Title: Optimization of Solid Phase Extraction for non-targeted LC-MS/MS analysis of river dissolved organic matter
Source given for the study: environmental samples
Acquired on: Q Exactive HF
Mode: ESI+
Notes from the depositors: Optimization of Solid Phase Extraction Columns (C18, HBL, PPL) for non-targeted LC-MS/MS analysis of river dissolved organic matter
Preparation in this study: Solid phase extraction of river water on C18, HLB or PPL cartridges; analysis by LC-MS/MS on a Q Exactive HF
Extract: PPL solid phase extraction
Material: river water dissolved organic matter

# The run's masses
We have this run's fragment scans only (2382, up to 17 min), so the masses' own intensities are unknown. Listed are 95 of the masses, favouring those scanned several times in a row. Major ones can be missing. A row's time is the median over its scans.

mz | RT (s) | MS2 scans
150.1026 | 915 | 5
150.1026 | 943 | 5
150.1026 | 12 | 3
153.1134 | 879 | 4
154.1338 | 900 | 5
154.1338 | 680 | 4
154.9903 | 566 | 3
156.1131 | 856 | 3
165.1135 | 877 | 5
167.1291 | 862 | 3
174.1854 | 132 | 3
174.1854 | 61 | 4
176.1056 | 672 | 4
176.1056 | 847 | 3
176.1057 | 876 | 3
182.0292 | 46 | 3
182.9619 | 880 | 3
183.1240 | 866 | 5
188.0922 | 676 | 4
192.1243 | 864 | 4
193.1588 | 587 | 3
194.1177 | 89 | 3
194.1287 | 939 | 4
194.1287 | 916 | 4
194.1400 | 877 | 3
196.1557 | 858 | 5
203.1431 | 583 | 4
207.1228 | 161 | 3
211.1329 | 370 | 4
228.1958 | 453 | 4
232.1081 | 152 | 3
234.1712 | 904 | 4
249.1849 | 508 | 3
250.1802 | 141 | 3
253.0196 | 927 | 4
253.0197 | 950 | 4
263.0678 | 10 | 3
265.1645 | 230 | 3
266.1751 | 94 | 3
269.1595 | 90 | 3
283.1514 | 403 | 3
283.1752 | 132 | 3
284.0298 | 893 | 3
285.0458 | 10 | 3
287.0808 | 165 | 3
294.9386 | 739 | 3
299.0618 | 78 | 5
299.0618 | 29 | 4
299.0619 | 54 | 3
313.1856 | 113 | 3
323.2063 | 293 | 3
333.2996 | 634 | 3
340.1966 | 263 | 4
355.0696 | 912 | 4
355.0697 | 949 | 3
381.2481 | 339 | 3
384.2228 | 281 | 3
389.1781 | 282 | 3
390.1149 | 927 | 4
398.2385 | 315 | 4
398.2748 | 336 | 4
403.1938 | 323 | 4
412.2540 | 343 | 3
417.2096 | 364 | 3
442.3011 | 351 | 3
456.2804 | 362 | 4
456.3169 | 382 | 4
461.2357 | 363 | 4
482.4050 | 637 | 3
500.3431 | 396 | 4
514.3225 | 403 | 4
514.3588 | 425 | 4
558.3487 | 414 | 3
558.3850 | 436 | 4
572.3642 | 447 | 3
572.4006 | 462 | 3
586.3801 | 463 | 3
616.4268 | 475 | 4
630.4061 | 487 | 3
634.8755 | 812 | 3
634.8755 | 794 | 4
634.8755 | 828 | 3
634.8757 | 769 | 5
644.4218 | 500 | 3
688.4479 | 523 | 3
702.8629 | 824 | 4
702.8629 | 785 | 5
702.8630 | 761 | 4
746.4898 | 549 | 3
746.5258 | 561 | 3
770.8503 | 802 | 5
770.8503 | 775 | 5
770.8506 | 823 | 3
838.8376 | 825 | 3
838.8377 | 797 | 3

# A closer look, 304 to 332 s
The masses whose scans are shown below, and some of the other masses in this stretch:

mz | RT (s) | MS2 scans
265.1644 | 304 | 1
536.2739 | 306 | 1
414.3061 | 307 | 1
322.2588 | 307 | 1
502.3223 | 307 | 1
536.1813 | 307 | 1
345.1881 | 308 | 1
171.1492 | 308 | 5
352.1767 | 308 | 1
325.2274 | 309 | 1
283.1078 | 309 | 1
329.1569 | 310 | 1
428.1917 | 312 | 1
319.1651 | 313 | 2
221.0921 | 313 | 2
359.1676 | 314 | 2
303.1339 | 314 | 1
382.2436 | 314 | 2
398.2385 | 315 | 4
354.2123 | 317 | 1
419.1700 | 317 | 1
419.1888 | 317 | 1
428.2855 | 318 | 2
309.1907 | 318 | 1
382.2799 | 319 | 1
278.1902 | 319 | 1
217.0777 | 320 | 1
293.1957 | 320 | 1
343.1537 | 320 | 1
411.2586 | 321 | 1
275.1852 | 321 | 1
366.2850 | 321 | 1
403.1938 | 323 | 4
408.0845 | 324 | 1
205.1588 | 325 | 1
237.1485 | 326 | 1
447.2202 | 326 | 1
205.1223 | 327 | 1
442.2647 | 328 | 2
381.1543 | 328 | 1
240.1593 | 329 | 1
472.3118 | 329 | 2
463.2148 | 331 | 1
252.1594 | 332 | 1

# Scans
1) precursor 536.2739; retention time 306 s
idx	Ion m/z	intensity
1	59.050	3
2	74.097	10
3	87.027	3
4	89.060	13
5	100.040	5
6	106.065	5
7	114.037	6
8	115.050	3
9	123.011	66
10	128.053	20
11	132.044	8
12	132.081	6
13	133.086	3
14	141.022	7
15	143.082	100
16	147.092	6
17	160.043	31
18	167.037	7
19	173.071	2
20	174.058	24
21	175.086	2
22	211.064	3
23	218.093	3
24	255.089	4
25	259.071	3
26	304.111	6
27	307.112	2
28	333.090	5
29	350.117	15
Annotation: Small ions: 147.092 C9H11N2+, 143.082 C6H11N2O2+, 132.081 C9H10N+, 132.044 C8H6NO+, 106.065 C7H8N+, 89.060 C4H9O2+, 74.097 C4H12N+. No confident formula. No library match.

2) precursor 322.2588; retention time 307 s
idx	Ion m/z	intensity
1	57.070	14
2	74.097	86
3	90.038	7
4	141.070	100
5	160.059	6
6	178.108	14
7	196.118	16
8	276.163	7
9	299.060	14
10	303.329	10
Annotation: Ion formula probably C16H36NO5+. Confidence 0.78.
Fragment ions:
57.070 C4H9+
74.097 C4H12N+
178.108 C7H16NO4+
196.118 C7H18NO5+
Structure candidates for C16H35NO5 [M+H]+, most likely first:
CCCCCCCC(C)N(C)CC(O)C(O)C(O)C(O)CO (in silico) (0.11)
none of these (0.89)

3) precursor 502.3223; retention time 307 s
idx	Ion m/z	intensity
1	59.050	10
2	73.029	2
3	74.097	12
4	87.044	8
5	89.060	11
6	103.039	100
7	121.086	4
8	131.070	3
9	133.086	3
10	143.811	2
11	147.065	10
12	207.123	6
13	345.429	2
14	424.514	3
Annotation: Likely formula C22H44O11 ([M+NH4]+, ion C22H48NO11+). Confidence 0.98.
Fragment ions:
59.050 C3H7O+
87.044 C4H7O2+
89.060 C4H9O2+
103.039 C4H7O3+
147.065 C6H11O4+
207.123 C9H19O5+
Structure candidates for C22H44O11 [M+NH4]+, most likely first:
CC(C)(C)OC(=O)COCCOCCOCCOCCOCCOCCOCCOCCO (0.34)
COCCOCCOCCOCCOCCOCCOCCOCCOCC(=O)OC(C)C (in silico) (0.06)
none of these (0.60)

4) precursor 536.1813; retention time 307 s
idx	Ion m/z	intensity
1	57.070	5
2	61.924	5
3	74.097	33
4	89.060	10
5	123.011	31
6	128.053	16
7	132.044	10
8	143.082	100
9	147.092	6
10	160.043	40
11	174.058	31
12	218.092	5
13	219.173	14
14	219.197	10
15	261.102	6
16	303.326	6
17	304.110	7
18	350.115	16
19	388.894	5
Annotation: Tentatively CCN1CCN(C(=O)NC(C(=O)NC(C(=O)O)C2NC(C(=O)O)C(C)(C)S2)c2ccccc2)C(=O)C1=O or a related isomer (C23H29N5O8S, [M+H]+). Confidence 0.66. Likely class: Carboxylic acids and derivatives.
Fragment ions:
57.070 C4H9+
74.097 C4H12N+
89.060 C4H9O2+
123.011 C3H7O3S+
128.053 C6H10NS+
132.044 C8H6NO+
143.082 C6H11N2O2+
147.092 C9H11N2+
160.043 C6H10NO2S+
174.058 C7H12NO2S+
219.173 C13H21N3+•
261.102 C9H17N4O3S+

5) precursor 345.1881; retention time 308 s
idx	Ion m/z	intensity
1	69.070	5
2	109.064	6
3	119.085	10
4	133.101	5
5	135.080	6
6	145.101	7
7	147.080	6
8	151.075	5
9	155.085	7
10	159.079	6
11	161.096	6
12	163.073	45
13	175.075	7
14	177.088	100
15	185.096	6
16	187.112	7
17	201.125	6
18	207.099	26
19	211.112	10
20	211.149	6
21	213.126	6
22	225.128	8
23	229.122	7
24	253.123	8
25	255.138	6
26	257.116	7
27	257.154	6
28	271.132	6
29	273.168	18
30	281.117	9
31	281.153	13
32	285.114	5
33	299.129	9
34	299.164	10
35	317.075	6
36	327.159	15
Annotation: Likely formula C15H30O7 ([M+Na]+, ion C15H30NaO7+). This ion alone may not settle the call. Confidence 0.73.
Fragment ions:
69.070 C5H9+
109.064 C7H9O+
119.085 C9H11+
133.101 C10H13+
135.080 C9H11O+
145.101 C11H13+
147.080 C10H11O+
151.075 C9H11O2+
155.085 C12H11+
161.096 C11H13O+
175.075 C11H11O2+
185.096 C13H13O+
187.112 C13H15O+
273.168 C12H26NaO5+

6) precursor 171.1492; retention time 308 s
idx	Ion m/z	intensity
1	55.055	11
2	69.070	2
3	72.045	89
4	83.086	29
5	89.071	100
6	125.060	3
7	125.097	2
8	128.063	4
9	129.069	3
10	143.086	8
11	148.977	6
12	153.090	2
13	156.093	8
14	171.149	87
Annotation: Likely formula C9H18N2O ([M+H]+, ion C9H19N2O+). Confidence 0.89.
Fragment ions:
55.055 C4H7+
72.045 C3H6NO+
83.086 C6H11+
89.071 C3H9N2O+
171.149 C9H19N2O+ precursor
Structure candidates for C9H18N2O [M+H]+, most likely first:
3-Cyclohexyl-1,1-dimethylurea, CN(C)C(=O)NC1CCCCC1 (0.23)
none of these (0.77)

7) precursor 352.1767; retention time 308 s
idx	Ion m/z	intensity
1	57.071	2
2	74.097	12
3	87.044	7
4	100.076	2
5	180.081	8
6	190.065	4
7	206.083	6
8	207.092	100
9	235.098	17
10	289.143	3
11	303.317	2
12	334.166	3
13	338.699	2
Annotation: Likely formula C19H21N5O2 ([M+H]+, ion C19H22N5O2+). Confidence 0.71.
Fragment ions:
74.097 C4H12N+
87.044 C4H7O2+
180.081 C13H10N+
190.065 C14H8N+
207.092 C14H11N2+
235.098 C14H11N4+
Structure candidates for C19H21N5O2 [M+H]+, most likely first:
CC(C)C(NCc1ccc(-c2ccccc2-c2nn[nH]n2)cc1)C(=O)O (0.41)
none of these (0.59)

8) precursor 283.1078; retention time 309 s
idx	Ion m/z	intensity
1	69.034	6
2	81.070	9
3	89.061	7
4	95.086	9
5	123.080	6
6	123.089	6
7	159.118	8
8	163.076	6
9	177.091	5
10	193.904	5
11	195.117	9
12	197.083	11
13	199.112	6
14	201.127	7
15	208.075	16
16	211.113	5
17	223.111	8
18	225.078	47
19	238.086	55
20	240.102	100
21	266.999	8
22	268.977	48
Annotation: Likely formula C16H14N2O3 ([M+H]+, ion C16H15N2O3+). Confidence 0.87.
Fragment ions:
69.034 C4H5O+
81.070 C6H9+
123.080 C8H11O+
163.076 C10H11O2+
195.117 C15H15+
197.083 C13H11NO+•
199.112 C14H15O+
208.075 C14H10NO+
225.078 C14H11NO2+•
238.086 C15H12NO2+
240.102 C15H14NO2+
Structure candidates for C16H14N2O3 [M+H]+, most likely first:
3-hydroxy-2-methoxybenzo[b][1]benzazepine-11-carboxamide, COc1cc2c(cc1O)C=Cc1ccccc1N2C(N)=O (0.27)
3-hydroxy-4-methoxybenzo[b][1]benzazepine-11-carboxamide, COc1c(O)ccc2c1C=Cc1ccccc1N2C(N)=O (0.03)
none of these (0.70)

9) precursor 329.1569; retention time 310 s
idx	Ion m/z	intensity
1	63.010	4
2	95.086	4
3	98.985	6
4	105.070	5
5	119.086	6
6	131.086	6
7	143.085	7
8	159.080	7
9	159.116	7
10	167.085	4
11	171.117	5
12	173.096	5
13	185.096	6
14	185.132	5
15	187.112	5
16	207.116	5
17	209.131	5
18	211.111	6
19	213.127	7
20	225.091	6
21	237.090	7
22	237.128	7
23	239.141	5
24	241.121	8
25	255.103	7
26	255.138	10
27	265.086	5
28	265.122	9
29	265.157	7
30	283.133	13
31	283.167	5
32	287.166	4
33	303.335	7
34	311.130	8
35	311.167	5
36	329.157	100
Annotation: Ion formula probably C14H26NaO7+. The call may need more than this one scan.

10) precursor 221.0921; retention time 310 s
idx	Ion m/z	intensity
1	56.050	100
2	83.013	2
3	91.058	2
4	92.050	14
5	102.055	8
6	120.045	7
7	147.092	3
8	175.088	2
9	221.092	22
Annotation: Likely formula C11H12N2O3 ([M+H]+, ion C11H13N2O3+). Confidence 0.91.
Fragment ions:
56.050 C3H6N+
92.050 C6H6N+
102.055 C4H8NO2+
120.045 C7H6NO+
221.092 C11H13N2O3+ precursor
Structure candidates for C11H12N2O3 [M+H]+, most likely first:
1-(phenylcarbamoyl)azetidine-2-carboxylic acid, O=C(O)C1CCN1C(=O)Nc1ccccc1 (0.17)
none of these (0.83)

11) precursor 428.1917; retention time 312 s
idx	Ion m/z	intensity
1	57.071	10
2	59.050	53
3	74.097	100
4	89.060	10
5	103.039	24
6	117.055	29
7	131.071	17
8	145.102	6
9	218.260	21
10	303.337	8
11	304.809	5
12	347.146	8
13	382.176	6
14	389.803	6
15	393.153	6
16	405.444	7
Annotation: Ion formula probably C20H30NO9+. The call may need more than this one scan. Confidence 0.58.
Fragment ions:
57.071 C4H9+
59.050 C3H7O+
89.060 C4H9O2+
103.039 C4H7O3+
117.055 C5H9O3+
131.071 C6H11O3+
145.102 C11H13+

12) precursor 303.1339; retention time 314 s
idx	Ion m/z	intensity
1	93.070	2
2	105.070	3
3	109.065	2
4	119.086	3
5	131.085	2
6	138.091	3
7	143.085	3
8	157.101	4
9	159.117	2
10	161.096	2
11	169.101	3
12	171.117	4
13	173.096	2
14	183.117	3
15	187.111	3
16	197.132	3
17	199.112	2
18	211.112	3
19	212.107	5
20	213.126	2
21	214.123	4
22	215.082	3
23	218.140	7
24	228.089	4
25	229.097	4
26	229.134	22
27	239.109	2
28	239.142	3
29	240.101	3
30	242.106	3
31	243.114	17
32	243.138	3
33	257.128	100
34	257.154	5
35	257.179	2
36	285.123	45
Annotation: Likely formula C16H18N2O4 ([M+H]+, ion C16H19N2O4+). Confidence 0.92.
Fragment ions:
157.101 C12H13+
212.107 C14H14NO+
214.123 C14H16NO+
229.134 C14H17N2O+
243.114 C14H15N2O2+
257.128 C15H17N2O2+
Structure candidates for C16H18N2O4 [M+H]+, most likely first:
C=CC1=C(C)C(=CC2=C(C)C(CCC(=O)O)C(=O)N2)NC1=O (0.08)
C=CC1=C(C)C(=O)NC1=CC1=C(C)C(CCC(=O)O)C(=O)N1 (0.05)
none of these (0.87)

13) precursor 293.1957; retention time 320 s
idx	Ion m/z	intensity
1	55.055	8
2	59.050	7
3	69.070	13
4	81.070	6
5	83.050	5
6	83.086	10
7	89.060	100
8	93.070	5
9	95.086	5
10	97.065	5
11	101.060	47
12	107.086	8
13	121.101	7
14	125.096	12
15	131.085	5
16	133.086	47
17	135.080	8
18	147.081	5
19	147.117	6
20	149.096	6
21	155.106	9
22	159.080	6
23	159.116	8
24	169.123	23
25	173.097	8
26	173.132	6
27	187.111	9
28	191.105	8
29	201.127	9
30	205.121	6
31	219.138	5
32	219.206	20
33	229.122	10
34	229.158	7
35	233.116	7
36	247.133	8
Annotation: Likely formula C14H28O6 ([M+H]+, ion C14H29O6+). Confidence 0.97.
Fragment ions:
55.055 C4H7+
59.050 C3H7O+
69.070 C5H9+
81.070 C6H9+
83.050 C5H7O+
83.086 C6H11+
89.060 C4H9O2+
93.070 C7H9+
95.086 C7H11+
97.065 C6H9O+
101.060 C5H9O2+
107.086 C8H11+
121.101 C9H13+
125.096 C8H13O+
131.085 C10H11+
133.086 C6H13O3+
135.080 C9H11O+
147.081 C10H11O+
147.117 C11H15+
149.096 C10H13O+
155.106 C9H15O2+
159.116 C12H15+
173.132 C13H17+

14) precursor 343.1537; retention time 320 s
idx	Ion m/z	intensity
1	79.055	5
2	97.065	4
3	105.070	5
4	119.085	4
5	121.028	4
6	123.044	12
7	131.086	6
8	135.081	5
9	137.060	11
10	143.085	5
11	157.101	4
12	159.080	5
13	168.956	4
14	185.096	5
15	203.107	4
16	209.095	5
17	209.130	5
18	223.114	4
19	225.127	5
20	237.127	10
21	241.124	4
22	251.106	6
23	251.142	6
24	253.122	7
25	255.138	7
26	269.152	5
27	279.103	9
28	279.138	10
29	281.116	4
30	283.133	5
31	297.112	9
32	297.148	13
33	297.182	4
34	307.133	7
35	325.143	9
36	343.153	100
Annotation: Ion formula C20H23O5+; adduct and structure open. Confidence 0.99.
Fragment ions:
79.055 C6H7+
97.065 C6H9O+
105.070 C8H9+
119.085 C9H11+
121.028 C7H5O2+
123.044 C7H7O2+
131.086 C10H11+
135.081 C9H11O+
137.060 C8H9O2+
143.085 C11H11+
157.101 C12H13+
159.080 C11H11O+
185.096 C13H13O+
203.107 C13H15O2+
225.127 C16H17O+
237.127 C17H17O+
241.124 C16H17O2+
251.106 C17H15O2+
251.142 C18H19O+
253.122 C17H17O2+
255.138 C17H19O2+
279.103 C18H15O3+
279.138 C19H19O2+
283.133 C18H19O3+
297.112 C18H17O4+
297.148 C19H21O3+
307.133 C20H19O3+
325.143 C20H21O4+
343.153 C20H23O5+ precursor

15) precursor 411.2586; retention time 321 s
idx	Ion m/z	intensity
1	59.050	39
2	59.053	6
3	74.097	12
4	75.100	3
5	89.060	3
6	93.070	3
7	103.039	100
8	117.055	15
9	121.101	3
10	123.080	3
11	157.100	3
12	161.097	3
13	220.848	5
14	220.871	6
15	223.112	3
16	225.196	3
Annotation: Ion formula C19H39O9+; adduct and structure open. This ion alone may not settle the call. Confidence 0.94.
Fragment ions:
59.050 C3H7O+
103.039 C4H7O3+
117.055 C5H9O3+

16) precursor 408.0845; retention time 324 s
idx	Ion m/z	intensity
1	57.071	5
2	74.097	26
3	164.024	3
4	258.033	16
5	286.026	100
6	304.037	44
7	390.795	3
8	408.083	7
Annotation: Likely formula C19H18ClNO7 ([M+H]+, ion C19H19ClNO7+). Confidence 0.99.
Fragment ions:
57.071 C4H9+
74.097 C4H12N+
286.026 C15H9ClNO3+
304.037 C15H11ClNO4+
408.083 C19H19ClNO7+ precursor
Structure candidates for C19H18ClNO7 [M+H]+, most likely first:
CCOC(=O)c1c(COCC(=O)O)nc(C)c(C(=O)O)c1-c1ccccc1Cl (0.48)
CCOC(=O)c1c(C)nc(CO)c(C(=O)OCC(=O)O)c1-c1ccccc1Cl (in silico) (0.03)
none of these (0.49)

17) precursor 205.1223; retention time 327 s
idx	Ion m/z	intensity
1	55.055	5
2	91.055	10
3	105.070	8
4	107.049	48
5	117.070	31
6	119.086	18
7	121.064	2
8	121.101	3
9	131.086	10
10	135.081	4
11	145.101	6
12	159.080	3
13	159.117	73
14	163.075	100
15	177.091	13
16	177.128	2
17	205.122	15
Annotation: Ion formula C13H17O2+; adduct and structure open. Confidence 1.00.
Fragment ions:
55.055 C4H7+
91.055 C7H7+
105.070 C8H9+
107.049 C7H7O+
117.070 C9H9+
119.086 C9H11+
131.086 C10H11+
135.081 C9H11O+
145.101 C11H13+
159.117 C12H15+
163.075 C10H11O2+
177.091 C11H13O2+
205.122 C13H17O2+ precursor

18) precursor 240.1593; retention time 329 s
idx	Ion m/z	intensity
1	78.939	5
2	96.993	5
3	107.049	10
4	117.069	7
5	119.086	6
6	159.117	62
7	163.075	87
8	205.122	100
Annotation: Likely 2-Hydroxyibuprofen, CC(C(=O)O)c1ccc(CC(C)(C)O)cc1 (C13H18O3, [M+NH4]+). Confidence 0.80.
Fragment ions:
107.049 C7H7O+
117.069 C9H9+
119.086 C9H11+
159.117 C12H15+
163.075 C10H11O2+ from *Cc1ccc(C(C)C(=O)O)cc1
205.122 C13H17O2+
Structure candidates for C13H18O3 [M+NH4]+, most likely first:
2-Hydroxyibuprofen, CC(C(=O)O)c1ccc(CC(C)(C)O)cc1 (0.80)
none of these (0.20)

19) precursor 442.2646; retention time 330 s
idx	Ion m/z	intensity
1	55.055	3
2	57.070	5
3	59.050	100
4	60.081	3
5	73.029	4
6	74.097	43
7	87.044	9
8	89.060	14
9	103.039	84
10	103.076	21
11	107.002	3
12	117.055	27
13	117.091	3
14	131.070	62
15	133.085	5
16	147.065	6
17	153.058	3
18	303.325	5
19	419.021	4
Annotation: Ion formula C19H40NO10+; adduct and structure open. Confidence 0.95.
Fragment ions:
57.070 C4H9+
59.050 C3H7O+
87.044 C4H7O2+
89.060 C4H9O2+
103.039 C4H7O3+
103.076 C5H11O2+
117.055 C5H9O3+
131.070 C6H11O3+
133.085 C6H13O3+
147.065 C6H11O4+

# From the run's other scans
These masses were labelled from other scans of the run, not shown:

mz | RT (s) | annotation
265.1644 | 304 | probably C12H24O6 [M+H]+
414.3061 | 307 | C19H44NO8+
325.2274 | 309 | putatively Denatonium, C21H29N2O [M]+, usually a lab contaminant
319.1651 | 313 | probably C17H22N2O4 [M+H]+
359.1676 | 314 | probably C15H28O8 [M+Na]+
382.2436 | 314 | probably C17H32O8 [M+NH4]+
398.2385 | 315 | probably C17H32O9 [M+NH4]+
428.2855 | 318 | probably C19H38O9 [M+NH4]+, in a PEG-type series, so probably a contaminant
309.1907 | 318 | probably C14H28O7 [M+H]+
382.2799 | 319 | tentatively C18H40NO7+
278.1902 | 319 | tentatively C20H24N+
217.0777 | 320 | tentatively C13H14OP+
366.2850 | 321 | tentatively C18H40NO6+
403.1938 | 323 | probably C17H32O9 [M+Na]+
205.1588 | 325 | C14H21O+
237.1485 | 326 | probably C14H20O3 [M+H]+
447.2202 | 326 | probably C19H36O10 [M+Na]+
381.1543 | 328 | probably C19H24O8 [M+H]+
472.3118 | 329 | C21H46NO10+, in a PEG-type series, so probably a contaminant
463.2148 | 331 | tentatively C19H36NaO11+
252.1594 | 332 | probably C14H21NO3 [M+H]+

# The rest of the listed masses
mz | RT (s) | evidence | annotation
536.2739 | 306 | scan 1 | no label
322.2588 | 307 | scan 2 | tentatively C16H36NO5+
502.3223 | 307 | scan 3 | probably C22H44O11 [M+NH4]+, in a PEG-type series, so probably a contaminant
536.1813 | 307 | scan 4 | tentatively CCN1CCN(C(=O)NC(C(=O)NC(C(=O)O)C2NC(C(=O)O)C(C)(C)S2)c2ccccc2)C(=O)C1=O or an isomer, C23H29N5O8S [M+H]+
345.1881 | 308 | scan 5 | probably C15H30O7 [M+Na]+
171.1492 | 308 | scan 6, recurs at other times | probably C9H18N2O [M+H]+ (perhaps background, or a peak's tail)
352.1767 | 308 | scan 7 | probably C19H21N5O2 [M+H]+
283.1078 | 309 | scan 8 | probably C16H14N2O3 [M+H]+
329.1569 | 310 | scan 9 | tentatively C14H26NaO7+
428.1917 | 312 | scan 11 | tentatively C20H30NO9+
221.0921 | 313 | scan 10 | probably C11H12N2O3 [M+H]+
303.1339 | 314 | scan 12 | probably C16H18N2O4 [M+H]+
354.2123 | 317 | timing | probably [M+NH4]+ of the molecule that gives 359.1676 (C15H28O8)
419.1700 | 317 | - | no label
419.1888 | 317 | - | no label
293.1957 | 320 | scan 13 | probably C14H28O6 [M+H]+
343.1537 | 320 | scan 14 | C20H23O5+
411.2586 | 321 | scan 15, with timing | probably [M+H]+ of the molecule that gives 428.2855 (C19H38O9), in a PEG-type series, so probably a contaminant
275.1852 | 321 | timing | probably [M+H-H2O]+ of the molecule that gives 293.1957 (C14H28O6)
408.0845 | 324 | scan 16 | probably C19H18ClNO7 [M+H]+
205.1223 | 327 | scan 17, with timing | probably [M+H-H2O]+ of the molecule that gives 240.1593 (likely 2-Hydroxyibuprofen)
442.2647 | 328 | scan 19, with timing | probably [M+NH4]+ of the molecule that gives 447.2202 (C19H36O10)
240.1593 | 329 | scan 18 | likely 2-Hydroxyibuprofen, C13H18O3 [M+NH4]+

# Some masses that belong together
- At 314 s, 2 masses probably come from one molecule, C15H28O8: 359.1676 [M+Na]+ and 354.2123 [M+NH4]+.
- At 318 s, 2 masses probably come from one molecule, C19H38O9, in a PEG-type series, so probably a contaminant: 428.2855 [M+NH4]+ and 411.2586 [M+H]+.
- At 320 s, 2 masses probably come from one molecule, C14H28O6: 293.1957 [M+H]+ and 275.1852 [M+H-H2O]+.
- At 326 s, 2 masses probably come from one molecule, C19H36O10: 447.2202 [M+Na]+ and 442.2647 [M+NH4]+.
- At 329 s, 2 masses probably come from one molecule, likely 2-Hydroxyibuprofen (C13H18O3): 240.1593 [M+NH4]+ and 205.1223 [M+H-H2O]+.